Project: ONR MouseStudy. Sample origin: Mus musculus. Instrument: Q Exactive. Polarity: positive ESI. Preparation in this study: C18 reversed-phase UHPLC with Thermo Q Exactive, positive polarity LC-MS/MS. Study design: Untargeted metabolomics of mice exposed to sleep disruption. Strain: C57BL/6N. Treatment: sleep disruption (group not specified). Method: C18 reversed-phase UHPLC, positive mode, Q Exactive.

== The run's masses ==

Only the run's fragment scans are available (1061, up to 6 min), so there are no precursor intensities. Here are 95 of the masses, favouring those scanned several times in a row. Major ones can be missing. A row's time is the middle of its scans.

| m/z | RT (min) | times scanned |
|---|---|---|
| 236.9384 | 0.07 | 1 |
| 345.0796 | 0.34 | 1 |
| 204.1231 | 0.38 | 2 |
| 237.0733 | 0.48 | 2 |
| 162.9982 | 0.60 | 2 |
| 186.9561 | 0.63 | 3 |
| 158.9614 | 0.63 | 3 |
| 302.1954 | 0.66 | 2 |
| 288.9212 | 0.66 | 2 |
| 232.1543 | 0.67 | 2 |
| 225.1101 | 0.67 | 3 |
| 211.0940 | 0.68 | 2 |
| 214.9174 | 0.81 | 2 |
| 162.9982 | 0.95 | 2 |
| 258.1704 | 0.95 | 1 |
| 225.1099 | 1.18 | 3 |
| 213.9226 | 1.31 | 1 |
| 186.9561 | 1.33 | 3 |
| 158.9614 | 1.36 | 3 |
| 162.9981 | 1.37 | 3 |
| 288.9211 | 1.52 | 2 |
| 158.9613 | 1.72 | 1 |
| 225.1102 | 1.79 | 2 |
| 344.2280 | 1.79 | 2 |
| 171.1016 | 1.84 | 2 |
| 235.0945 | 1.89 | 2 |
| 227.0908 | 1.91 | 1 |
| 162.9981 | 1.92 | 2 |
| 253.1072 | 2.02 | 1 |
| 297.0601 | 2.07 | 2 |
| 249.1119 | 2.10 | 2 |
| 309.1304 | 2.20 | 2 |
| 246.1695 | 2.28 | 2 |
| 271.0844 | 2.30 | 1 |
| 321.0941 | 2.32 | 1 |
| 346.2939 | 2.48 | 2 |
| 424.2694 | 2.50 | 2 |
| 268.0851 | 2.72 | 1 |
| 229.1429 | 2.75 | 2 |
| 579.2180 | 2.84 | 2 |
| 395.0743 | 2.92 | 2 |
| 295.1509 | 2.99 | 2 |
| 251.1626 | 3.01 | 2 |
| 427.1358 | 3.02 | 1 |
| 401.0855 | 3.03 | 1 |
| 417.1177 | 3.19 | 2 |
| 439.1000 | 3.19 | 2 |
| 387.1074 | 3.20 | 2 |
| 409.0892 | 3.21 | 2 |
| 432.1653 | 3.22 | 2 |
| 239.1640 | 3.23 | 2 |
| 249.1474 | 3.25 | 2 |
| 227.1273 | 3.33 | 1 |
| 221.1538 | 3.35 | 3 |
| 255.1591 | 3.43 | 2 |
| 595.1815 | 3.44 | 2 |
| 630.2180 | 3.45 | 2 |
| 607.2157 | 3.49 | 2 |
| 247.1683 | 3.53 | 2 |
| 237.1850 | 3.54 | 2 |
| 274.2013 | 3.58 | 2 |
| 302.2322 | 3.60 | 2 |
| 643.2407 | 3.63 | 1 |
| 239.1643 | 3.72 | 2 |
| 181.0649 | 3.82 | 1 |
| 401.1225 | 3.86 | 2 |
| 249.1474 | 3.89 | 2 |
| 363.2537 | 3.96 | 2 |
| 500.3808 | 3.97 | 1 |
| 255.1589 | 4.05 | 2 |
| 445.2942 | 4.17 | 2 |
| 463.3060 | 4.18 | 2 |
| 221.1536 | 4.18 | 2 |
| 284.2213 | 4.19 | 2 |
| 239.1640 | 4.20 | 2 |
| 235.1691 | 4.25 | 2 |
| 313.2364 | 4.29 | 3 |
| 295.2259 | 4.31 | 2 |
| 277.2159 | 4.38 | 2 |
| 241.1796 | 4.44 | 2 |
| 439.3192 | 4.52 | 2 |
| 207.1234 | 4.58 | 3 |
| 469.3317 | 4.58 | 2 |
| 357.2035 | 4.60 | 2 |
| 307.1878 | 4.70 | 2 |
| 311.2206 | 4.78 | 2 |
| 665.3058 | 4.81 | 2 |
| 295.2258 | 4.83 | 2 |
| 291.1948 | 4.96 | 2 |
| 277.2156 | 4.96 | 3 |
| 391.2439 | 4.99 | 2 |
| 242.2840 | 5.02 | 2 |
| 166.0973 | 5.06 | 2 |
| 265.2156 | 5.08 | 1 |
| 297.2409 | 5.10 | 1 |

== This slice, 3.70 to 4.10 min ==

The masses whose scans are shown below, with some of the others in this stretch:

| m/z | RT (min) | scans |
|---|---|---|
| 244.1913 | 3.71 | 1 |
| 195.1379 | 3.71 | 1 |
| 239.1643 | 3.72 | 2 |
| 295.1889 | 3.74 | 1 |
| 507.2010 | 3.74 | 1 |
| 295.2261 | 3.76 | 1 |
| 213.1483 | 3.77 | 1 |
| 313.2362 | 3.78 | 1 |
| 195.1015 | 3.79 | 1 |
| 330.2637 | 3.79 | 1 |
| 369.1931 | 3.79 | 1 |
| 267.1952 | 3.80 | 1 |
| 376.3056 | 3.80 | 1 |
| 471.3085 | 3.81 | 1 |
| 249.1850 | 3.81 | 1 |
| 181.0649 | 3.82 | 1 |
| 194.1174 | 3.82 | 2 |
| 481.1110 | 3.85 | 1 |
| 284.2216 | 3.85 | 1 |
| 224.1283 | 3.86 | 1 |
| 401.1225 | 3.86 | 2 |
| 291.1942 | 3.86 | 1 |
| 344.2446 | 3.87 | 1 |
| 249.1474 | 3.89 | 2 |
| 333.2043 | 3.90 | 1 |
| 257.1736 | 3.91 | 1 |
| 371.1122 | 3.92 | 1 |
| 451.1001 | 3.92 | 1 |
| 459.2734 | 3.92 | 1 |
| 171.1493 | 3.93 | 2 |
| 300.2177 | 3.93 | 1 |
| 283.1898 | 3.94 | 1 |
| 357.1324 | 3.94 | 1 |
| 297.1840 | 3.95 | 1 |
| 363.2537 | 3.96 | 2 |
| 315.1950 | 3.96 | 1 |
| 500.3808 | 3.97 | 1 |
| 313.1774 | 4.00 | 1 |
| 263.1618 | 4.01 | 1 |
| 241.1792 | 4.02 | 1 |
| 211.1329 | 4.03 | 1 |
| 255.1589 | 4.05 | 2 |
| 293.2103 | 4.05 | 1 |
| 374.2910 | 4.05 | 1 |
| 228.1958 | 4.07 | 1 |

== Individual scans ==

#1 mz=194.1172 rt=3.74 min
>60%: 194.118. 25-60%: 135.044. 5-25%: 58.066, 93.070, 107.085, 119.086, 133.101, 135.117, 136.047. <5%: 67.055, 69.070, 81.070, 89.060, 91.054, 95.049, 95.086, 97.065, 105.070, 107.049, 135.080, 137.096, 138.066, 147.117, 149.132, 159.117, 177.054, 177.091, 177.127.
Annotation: Composition C11H16NO2+; not identified further. Confidence 1.00.
Annotated peaks: 194.118 C11H16NO2+ (precursor) | 177.091 C11H13O2+ loss of NH3 | 135.117 C10H15+ loss of CHNO2 | 135.044 C8H7O2+ loss of C3H9N | 133.101 C10H13+ loss of CH3NO2 | 119.086 C9H11+ loss of C2H5NO2 | 107.085 C8H11+ loss of C3H5NO2 | 107.049 C7H7O+ loss of C4H9NO | 105.070 C8H9+ loss of C3H7NO2 | 97.065 C6H9O+ loss of C5H7NO | 95.086 C7H11+ loss of C4H5NO2 | 95.049 C6H7O+ loss of C5H9NO | 93.070 C7H9+ | 91.054 C7H7+ | 81.070 C6H9+ | 69.070 C5H9+ | 67.055 C5H7+ | 58.066 C3H8N+

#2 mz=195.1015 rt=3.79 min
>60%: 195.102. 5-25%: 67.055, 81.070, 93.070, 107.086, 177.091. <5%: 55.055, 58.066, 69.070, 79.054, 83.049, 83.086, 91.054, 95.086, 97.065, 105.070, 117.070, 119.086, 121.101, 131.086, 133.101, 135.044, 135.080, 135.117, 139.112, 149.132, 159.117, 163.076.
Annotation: Composition C11H15O3+; not identified further. Confidence 1.00.
Annotated peaks: 195.102 C11H15O3+ (precursor) | 177.091 C11H13O2+ loss of H2O | 163.076 C10H11O2+ loss of CH4O | 139.112 C9H15O+ loss of C2O2 | 135.080 C9H11O+ loss of C2H4O2 | 135.044 C8H7O2+ loss of C3H8O | 133.101 C10H13+ loss of CH2O3 | 131.086 C10H11+ loss of CH2O2 + H2O | 121.101 C9H13+ loss of C2H2O3 | 119.086 C9H11+ loss of C2H4O3 | 117.070 C9H9+ loss of C2H6O3 | 107.086 C8H11+ loss of C3H4O3 | 105.070 C8H9+ loss of C3H6O3 | 97.065 C6H9O+ loss of C5H6O2 | 95.086 C7H11+ | 93.070 C7H9+ | 91.054 C7H7+ | 83.086 C6H11+ | 83.049 C5H7O+ | 81.070 C6H9+ | 79.054 C6H7+ | 69.070 C5H9+ | 67.055 C5H7+ | 55.055 C4H7+

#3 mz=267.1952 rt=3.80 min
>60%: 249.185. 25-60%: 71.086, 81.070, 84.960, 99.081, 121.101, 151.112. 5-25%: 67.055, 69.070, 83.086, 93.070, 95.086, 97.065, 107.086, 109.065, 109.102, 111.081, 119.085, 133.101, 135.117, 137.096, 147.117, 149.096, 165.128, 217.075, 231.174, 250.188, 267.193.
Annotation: Composition C16H27O3+; not identified further. Confidence 1.00.
Annotated peaks: 267.193 C16H27O3+ (precursor) | 249.185 C16H25O2+ loss of H2O | 231.174 C16H23O+ loss of 2 H2O | 165.128 C11H17O+ | 151.112 C10H15O+ | 149.096 C10H13O+ | 147.117 C11H15+ | 137.096 C9H13O+ | 135.117 C10H15+ | 133.101 C10H13+ | 121.101 C9H13+ | 119.085 C9H11+ | 111.081 C7H11O+ | 109.102 C8H13+ | 109.065 C7H9O+ | 107.086 C8H11+ | 99.081 C6H11O+ | 97.065 C6H9O+ | 95.086 C7H11+ | 93.070 C7H9+ | 83.086 C6H11+ | 81.070 C6H9+ | 71.086 C5H11+ | 69.070 C5H9+ | 67.055 C5H7+

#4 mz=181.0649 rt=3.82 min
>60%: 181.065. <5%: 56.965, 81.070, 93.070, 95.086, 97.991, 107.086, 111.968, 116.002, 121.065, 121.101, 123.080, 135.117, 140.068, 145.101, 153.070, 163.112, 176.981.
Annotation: Best ion formula, uncertain: C13H9O+. The call may need more than this one scan.

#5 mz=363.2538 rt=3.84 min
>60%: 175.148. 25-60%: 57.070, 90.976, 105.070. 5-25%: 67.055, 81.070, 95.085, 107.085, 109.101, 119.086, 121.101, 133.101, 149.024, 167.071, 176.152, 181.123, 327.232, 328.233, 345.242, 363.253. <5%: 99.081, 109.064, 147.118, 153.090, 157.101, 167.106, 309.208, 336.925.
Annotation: Best ion formula, uncertain: C22H35O4+. Confidence 0.82.
Annotated peaks: 363.253 C22H35O4+ (precursor) | 345.242 C22H33O3+ loss of H2O | 327.232 C22H31O2+ loss of 2 H2O | 309.208 C18H29O4+ loss of C4H6 | 181.123 C11H17O2+ | 175.148 C13H19+ | 167.106 C10H15O2+ | 157.101 C12H13+ | 153.090 C9H13O2+ | 149.024 C8H5O3+ | 147.118 C11H15+ | 133.101 C10H13+ | 121.101 C9H13+ | 119.086 C9H11+ | 109.101 C8H13+ | 109.064 C7H9O+ | 107.085 C8H11+ | 105.070 C8H9+ | 99.081 C6H11O+ | 95.085 C7H11+ | 81.070 C6H9+ | 67.055 C5H7+ | 57.070 C4H9+

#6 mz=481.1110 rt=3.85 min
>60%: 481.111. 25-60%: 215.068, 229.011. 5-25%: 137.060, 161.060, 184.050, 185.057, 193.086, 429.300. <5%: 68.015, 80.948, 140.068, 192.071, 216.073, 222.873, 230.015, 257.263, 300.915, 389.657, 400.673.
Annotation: Tentatively COc1cc(C2Oc3c(OC)cc4ccc(=O)oc4c3OC2COC(C)=O)cc(OC)c1O or a related isomer (C23H22O10, [M+Na]+). Confidence 0.50.
Annotated peaks: 481.111 C23H22NaO10+ (precursor) | 229.011 C10H6NaO5+ | 215.068 C11H12NaO3+ | 193.086 C11H13O3+ | 185.057 C10H10NaO2+ | 184.050 C10H9NaO2+• | 161.060 C10H9O2+ | 137.060 C8H9O2+
Possible structures for C23H22O10 [M+Na]+ (probability): COc1cc(C2Oc3c(OC)cc4ccc(=O)oc4c3OC2COC(C)=O)cc(OC)c1O (38%) | COc1cc(C2Oc3c(c(OC)cc4ccc(=O)oc34)OC2COC(C)=O)cc(OC)c1O (in silico) (4%) | none of these (58%)

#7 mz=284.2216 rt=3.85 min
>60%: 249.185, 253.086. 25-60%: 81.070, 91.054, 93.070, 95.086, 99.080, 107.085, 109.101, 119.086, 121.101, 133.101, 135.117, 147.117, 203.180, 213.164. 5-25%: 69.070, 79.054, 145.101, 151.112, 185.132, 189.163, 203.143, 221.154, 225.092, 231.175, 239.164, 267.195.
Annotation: Likely formula C16H26O3 ([M+NH4]+, ion C16H30NO3+). Confidence 0.72.
Annotated peaks: 267.195 C16H27O3+ loss of NH3 | 249.185 C16H25O2+ loss of H2O + NH3 | 239.164 C14H23O3+ loss of C2H7N | 231.175 C16H23O+ loss of 2 H2O + NH3 | 221.154 C14H21O2+ | 213.164 C16H21+ | 203.180 C15H23+ | 203.143 C14H19O+ | 189.163 C14H21+ | 185.132 C14H17+ | 151.112 C10H15O+ | 147.117 C11H15+ | 145.101 C11H13+ | 135.117 C10H15+ | 133.101 C10H13+ | 121.101 C9H13+ | 119.086 C9H11+ | 109.101 C8H13+ | 107.085 C8H11+ | 99.080 C6H11O+ | 95.086 C7H11+ | 93.070 C7H9+ | 91.054 C7H7+ | 81.070 C6H9+ | 79.054 C6H7+ | 69.070 C5H9+

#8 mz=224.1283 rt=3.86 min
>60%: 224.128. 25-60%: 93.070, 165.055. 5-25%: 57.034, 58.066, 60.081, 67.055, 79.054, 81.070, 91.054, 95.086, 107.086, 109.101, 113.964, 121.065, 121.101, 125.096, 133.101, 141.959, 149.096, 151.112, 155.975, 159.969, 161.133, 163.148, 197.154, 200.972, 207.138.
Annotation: Best ion formula, uncertain: C12H18NO3+. Confidence 0.69.
Annotated peaks: 224.128 C12H18NO3+ (precursor) | 165.055 C9H9O3+ loss of C3H9N | 151.112 C10H15O+ loss of C2H3NO2 | 149.096 C10H13O+ loss of C2H5NO2 | 133.101 C10H13+ loss of C2H5NO3 | 125.096 C8H13O+ loss of C4H5NO2 | 121.101 C9H13+ | 121.065 C8H9O+ | 109.101 C8H13+ | 107.086 C8H11+ | 95.086 C7H11+ | 93.070 C7H9+ | 91.054 C7H7+ | 81.070 C6H9+ | 79.054 C6H7+ | 67.055 C5H7+ | 60.081 C3H10N+ | 58.066 C3H8N+ | 57.034 C3H5O+

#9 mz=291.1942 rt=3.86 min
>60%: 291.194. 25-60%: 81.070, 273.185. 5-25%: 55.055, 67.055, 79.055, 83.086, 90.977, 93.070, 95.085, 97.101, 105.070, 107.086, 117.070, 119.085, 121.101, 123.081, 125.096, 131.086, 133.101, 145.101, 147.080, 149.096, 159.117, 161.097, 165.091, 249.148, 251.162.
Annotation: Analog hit: FA 18:3;O2 | [M+H-H2O]+ | delta -2.0157 | -H2. 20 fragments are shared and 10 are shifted. That gives C18H27O3+. Treat the relationship as a lead only.
Annotated peaks: 291.194 C18H27O3+ (precursor) | 273.185 C18H25O2+ loss of H2O | 161.097 C11H13O+ | 159.117 C12H15+ | 149.096 C10H13O+ | 147.080 C10H11O+ | 145.101 C11H13+ | 133.101 C10H13+ | 131.086 C10H11+ | 125.096 C8H13O+ | 123.081 C8H11O+ | 121.101 C9H13+ | 119.085 C9H11+ | 117.070 C9H9+ | 107.086 C8H11+ | 105.070 C8H9+ | 97.101 C7H13+ | 95.085 C7H11+ | 93.070 C7H9+ | 83.086 C6H11+ | 81.070 C6H9+ | 79.055 C6H7+ | 67.055 C5H7+ | 55.055 C4H7+

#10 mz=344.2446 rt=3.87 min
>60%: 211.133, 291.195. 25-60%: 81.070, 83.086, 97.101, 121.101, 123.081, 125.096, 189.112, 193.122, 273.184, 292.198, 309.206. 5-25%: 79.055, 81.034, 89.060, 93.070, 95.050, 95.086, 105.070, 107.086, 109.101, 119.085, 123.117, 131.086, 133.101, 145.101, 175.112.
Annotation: Likely formula C18H30O5 ([M+NH4]+, ion C18H34NO5+). Confidence 0.95.
Annotated peaks: 309.206 C18H29O4+ loss of H2O + NH3 | 291.195 C18H27O3+ loss of 2 H2O + NH3 | 273.184 C18H25O2+ | 211.133 C12H19O3+ | 189.112 C9H17O4+ | 175.112 C12H15O+ | 145.101 C11H13+ | 133.101 C10H13+ | 131.086 C10H11+ | 125.096 C8H13O+ | 123.117 C9H15+ | 123.081 C8H11O+ | 121.101 C9H13+ | 119.085 C9H11+ | 109.101 C8H13+ | 107.086 C8H11+ | 105.070 C8H9+ | 97.101 C7H13+ | 95.086 C7H11+ | 95.050 C6H7O+ | 93.070 C7H9+ | 83.086 C6H11+ | 81.070 C6H9+ | 81.034 C5H5O+ | 79.055 C6H7+

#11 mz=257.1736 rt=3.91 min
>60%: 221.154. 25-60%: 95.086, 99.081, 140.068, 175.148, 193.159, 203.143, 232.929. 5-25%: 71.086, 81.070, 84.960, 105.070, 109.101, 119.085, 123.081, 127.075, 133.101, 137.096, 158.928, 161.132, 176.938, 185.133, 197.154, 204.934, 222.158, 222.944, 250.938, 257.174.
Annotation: Best ion formula, uncertain: C14H25O4+. Confidence 0.61.
Annotated peaks: 257.174 C14H25O4+ (precursor) | 221.154 C14H21O2+ loss of 2 H2O | 203.143 C14H19O+ loss of 3 H2O | 197.154 C12H21O2+ loss of C2H4O2 | 193.159 C13H21O+ loss of CH2O2 + H2O | 185.133 C14H17+ | 175.148 C13H19+ | 161.132 C12H17+ | 137.096 C9H13O+ | 133.101 C10H13+ | 127.075 C7H11O2+ | 123.081 C8H11O+ | 119.085 C9H11+ | 109.101 C8H13+ | 105.070 C8H9+ | 99.081 C6H11O+ | 95.086 C7H11+ | 81.070 C6H9+ | 71.086 C5H11+

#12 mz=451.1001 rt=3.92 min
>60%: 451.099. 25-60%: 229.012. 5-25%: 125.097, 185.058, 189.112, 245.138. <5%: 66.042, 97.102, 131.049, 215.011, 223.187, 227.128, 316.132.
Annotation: Fragments with one fitting formula: 125.097 C8H13O+, 97.102 C7H13+. Formula candidates: C19H24KO10+, score 0.19. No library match.

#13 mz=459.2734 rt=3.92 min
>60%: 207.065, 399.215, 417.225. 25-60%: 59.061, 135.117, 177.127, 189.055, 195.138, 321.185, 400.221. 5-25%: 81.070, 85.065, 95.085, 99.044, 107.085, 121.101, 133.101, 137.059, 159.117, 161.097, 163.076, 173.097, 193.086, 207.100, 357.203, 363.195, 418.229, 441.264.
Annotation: Likely formula C27H38O6 ([M+H]+, ion C27H39O6+). Confidence 0.84.
Annotated peaks: 441.264 C27H37O5+ loss of H2O | 417.225 C24H33O6+ loss of C3H6 | 399.215 C24H31O5+ loss of C3H8O | 363.195 C24H27O3+ | 207.065 C11H11O4+ | 195.138 C12H19O2+ | 193.086 C11H13O3+ | 189.055 C11H9O3+ | 177.127 C12H17O+ | 163.076 C10H11O2+ | 161.097 C11H13O+ | 159.117 C12H15+ | 137.059 C8H9O2+ | 135.117 C10H15+ | 133.101 C10H13+ | 121.101 C9H13+ | 107.085 C8H11+ | 99.044 C5H7O2+ | 95.085 C7H11+ | 85.065 C5H9O+ | 81.070 C6H9+

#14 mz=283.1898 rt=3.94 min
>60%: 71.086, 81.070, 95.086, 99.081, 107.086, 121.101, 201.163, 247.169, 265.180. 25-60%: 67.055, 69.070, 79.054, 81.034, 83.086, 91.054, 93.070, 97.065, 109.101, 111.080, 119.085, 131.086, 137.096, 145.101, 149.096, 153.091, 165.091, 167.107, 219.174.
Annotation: Composition C16H27O4+; not identified further. Confidence 1.00.
Annotated peaks: 265.180 C16H25O3+ loss of H2O | 247.169 C16H23O2+ loss of 2 H2O | 219.174 C15H23O+ loss of CH2O2 + H2O | 201.163 C15H21+ | 167.107 C10H15O2+ | 165.091 C10H13O2+ | 153.091 C9H13O2+ | 149.096 C10H13O+ | 145.101 C11H13+ | 137.096 C9H13O+ | 131.086 C10H11+ | 121.101 C9H13+ | 119.085 C9H11+ | 111.080 C7H11O+ | 109.101 C8H13+ | 107.086 C8H11+ | 99.081 C6H11O+ | 97.065 C6H9O+ | 95.086 C7H11+ | 93.070 C7H9+ | 91.054 C7H7+ | 83.086 C6H11+ | 81.070 C6H9+ | 81.034 C5H5O+ | 79.054 C6H7+ | 71.086 C5H11+ | 69.070 C5H9+ | 67.055 C5H7+

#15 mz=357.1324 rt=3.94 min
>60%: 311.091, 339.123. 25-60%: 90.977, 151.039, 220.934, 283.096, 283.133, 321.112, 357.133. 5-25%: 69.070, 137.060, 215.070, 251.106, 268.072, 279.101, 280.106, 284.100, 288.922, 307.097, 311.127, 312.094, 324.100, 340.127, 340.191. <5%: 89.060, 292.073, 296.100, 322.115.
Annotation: Likely formula C20H20O6 ([M+H]+, ion C20H21O6+). Confidence 0.81.
Annotated peaks: 357.133 C20H21O6+ (precursor) | 339.123 C20H19O5+ loss of H2O | 321.112 C20H17O4+ loss of 2 H2O | 311.127 C19H19O4+ loss of CH2O2 | 311.091 C18H15O5+ loss of C2H6O | 307.097 C19H15O4+ | 283.133 C18H19O3+ loss of C2H2O3 | 283.096 C17H15O4+ loss of C3H6O2 | 279.101 C18H15O3+ loss of C2H6O3 | 268.072 C16H12O4+• | 251.106 C17H15O2+ | 215.070 C13H11O3+ | 151.039 C8H7O3+ | 137.060 C8H9O2+ | 69.070 C5H9+
Possible structures for C20H20O6 [M+H]+ (probability): COc1cc(-c2oc3c(OC)cc(CCCO)cc3c2C=O)ccc1O (12%) | none of these (88%)

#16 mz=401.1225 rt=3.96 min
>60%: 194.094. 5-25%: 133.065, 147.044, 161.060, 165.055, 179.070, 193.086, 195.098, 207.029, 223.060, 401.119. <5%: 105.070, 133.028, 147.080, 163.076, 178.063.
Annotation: Tentatively COc1cc(C2Oc3c(OC)cc4ccc(=O)oc4c3OC2C)cc(OC)c1O or a related isomer (C21H20O8, [M+H]+). Confidence 0.52.
Annotated peaks: 401.119 C21H21O8+ (precursor) | 223.060 C11H11O5+ | 207.029 C10H7O5+ | 194.094 C11H14O3+• | 193.086 C11H13O3+ | 179.070 C10H11O3+ | 165.055 C9H9O3+ | 163.076 C10H11O2+ | 161.060 C10H9O2+ | 147.044 C9H7O2+ | 133.065 C9H9O+
Possible structures for C21H20O8 [M+H]+ (probability): COc1cc(C2Oc3c(OC)cc4ccc(=O)oc4c3OC2C)cc(OC)c1O (23%) | COc1cc(C2Oc3c(c(OC)cc4ccc(=O)oc34)OC2C)cc(OC)c1O (in silico) (6%) | none of these (71%)

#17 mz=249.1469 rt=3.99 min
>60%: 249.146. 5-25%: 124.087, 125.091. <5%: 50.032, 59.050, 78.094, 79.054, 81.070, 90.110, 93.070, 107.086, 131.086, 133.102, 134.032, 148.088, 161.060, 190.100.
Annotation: Fragments with one fitting formula: 133.102 C10H13+, 131.086 C10H11+, 107.086 C8H11+, 93.070 C7H9+, 81.070 C6H9+, 79.054 C6H7+, 59.050 C3H7O+. No formula scored well. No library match.

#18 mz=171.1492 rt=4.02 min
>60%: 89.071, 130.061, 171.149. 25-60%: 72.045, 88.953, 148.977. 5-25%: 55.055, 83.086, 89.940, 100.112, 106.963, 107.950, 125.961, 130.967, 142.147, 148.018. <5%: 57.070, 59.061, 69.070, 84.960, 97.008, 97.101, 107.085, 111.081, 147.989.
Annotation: Likely formula C9H18N2O ([M+H]+, ion C9H19N2O+).

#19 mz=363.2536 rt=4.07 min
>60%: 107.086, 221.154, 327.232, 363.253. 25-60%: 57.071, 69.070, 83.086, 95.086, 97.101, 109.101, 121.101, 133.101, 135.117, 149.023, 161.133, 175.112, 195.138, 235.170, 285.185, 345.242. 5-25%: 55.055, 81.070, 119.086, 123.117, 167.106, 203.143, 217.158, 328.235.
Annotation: Composition C22H35O4+; not identified further. Confidence 0.97.
Annotated peaks: 363.253 C22H35O4+ (precursor) | 345.242 C22H33O3+ loss of H2O | 327.232 C22H31O2+ loss of 2 H2O | 285.185 C19H25O2+ | 235.170 C15H23O2+ | 221.154 C14H21O2+ | 217.158 C15H21O+ | 203.143 C14H19O+ | 195.138 C12H19O2+ | 175.112 C12H15O+ | 167.106 C10H15O2+ | 161.133 C12H17+ | 149.023 C8H5O3+ | 135.117 C10H15+ | 133.101 C10H13+ | 123.117 C9H15+ | 121.101 C9H13+ | 119.086 C9H11+ | 109.101 C8H13+ | 107.086 C8H11+ | 97.101 C7H13+ | 95.086 C7H11+ | 83.086 C6H11+ | 81.070 C6H9+ | 69.070 C5H9+ | 57.071 C4H9+ | 55.055 C4H7+

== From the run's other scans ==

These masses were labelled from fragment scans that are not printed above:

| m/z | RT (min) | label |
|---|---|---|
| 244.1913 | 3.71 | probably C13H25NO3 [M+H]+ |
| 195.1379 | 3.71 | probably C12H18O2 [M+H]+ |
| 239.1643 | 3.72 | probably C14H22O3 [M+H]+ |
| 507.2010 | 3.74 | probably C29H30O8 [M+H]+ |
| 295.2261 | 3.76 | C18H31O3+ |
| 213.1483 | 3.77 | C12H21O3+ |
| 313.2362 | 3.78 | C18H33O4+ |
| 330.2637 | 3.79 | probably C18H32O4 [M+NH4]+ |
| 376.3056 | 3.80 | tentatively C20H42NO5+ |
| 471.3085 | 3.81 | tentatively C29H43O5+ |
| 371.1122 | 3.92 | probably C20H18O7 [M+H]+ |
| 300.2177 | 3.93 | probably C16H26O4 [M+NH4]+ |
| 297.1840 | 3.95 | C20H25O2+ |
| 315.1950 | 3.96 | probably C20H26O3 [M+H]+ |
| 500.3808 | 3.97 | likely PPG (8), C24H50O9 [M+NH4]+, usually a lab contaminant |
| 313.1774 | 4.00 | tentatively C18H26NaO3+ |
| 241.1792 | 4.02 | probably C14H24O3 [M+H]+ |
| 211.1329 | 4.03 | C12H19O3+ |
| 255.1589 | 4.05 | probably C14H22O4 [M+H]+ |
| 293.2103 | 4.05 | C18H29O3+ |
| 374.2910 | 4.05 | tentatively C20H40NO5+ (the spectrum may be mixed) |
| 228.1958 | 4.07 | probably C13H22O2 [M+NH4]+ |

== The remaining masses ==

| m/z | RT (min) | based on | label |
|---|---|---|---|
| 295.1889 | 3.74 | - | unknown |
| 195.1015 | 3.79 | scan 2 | C11H15O3+ |
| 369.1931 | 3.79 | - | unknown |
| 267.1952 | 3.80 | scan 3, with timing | probably [M+H]+ of the molecule that gives 284.2216 (C16H26O3) |
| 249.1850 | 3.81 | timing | probably [M+H-H2O]+ of the molecule that gives 284.2216 (C16H26O3) |
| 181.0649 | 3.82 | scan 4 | tentatively C13H9O+ |
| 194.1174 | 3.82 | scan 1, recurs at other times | C11H16NO2+ (perhaps background, or a peak's tail) |
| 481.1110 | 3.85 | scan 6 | tentatively COc1cc(C2Oc3c(OC)cc4ccc(=O)oc4c3OC2COC(C)=O)cc(OC)c1O or an isomer, C23H22O10 [M+Na]+ |
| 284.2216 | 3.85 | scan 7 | probably C16H26O3 [M+NH4]+ |
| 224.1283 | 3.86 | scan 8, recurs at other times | tentatively C12H18NO3+ (perhaps background, or a peak's tail) |
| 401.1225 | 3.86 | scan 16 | tentatively COc1cc(C2Oc3c(OC)cc4ccc(=O)oc4c3OC2C)cc(OC)c1O or an isomer, C21H20O8 [M+H]+ |
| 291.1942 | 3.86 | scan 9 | C18H27O3+ |
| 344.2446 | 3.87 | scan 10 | probably C18H30O5 [M+NH4]+ |
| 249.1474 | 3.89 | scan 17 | unknown |
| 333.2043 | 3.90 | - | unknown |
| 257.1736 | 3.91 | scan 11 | tentatively C14H25O4+ |
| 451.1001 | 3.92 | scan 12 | unknown |
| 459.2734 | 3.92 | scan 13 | probably C27H38O6 [M+H]+ |
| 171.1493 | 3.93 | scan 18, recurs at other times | probably C9H18N2O [M+H]+ (perhaps background, or a peak's tail) |
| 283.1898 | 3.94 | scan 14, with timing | probably [M+H]+ of the molecule that gives 300.2177 (C16H26O4) |
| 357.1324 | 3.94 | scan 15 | probably C20H20O6 [M+H]+ |
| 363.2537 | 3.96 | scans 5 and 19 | tentatively C22H35O4+ |
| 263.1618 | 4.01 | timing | probably [M+Na]+ of the molecule that gives 241.1792 (C14H24O3) |

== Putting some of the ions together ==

- At 3.85 min, 3 masses probably come from one molecule, C16H26O3: 284.2216 [M+NH4]+, 267.1952 [M+H]+ and 249.1850 [M+H-H2O]+.
- At 3.93 min, 2 masses probably come from one molecule, C16H26O4: 300.2177 [M+NH4]+ and 283.1898 [M+H]+.
- At 4.02 min, 2 masses probably come from one molecule, C14H24O3: 241.1792 [M+H]+ and 263.1618 [M+Na]+.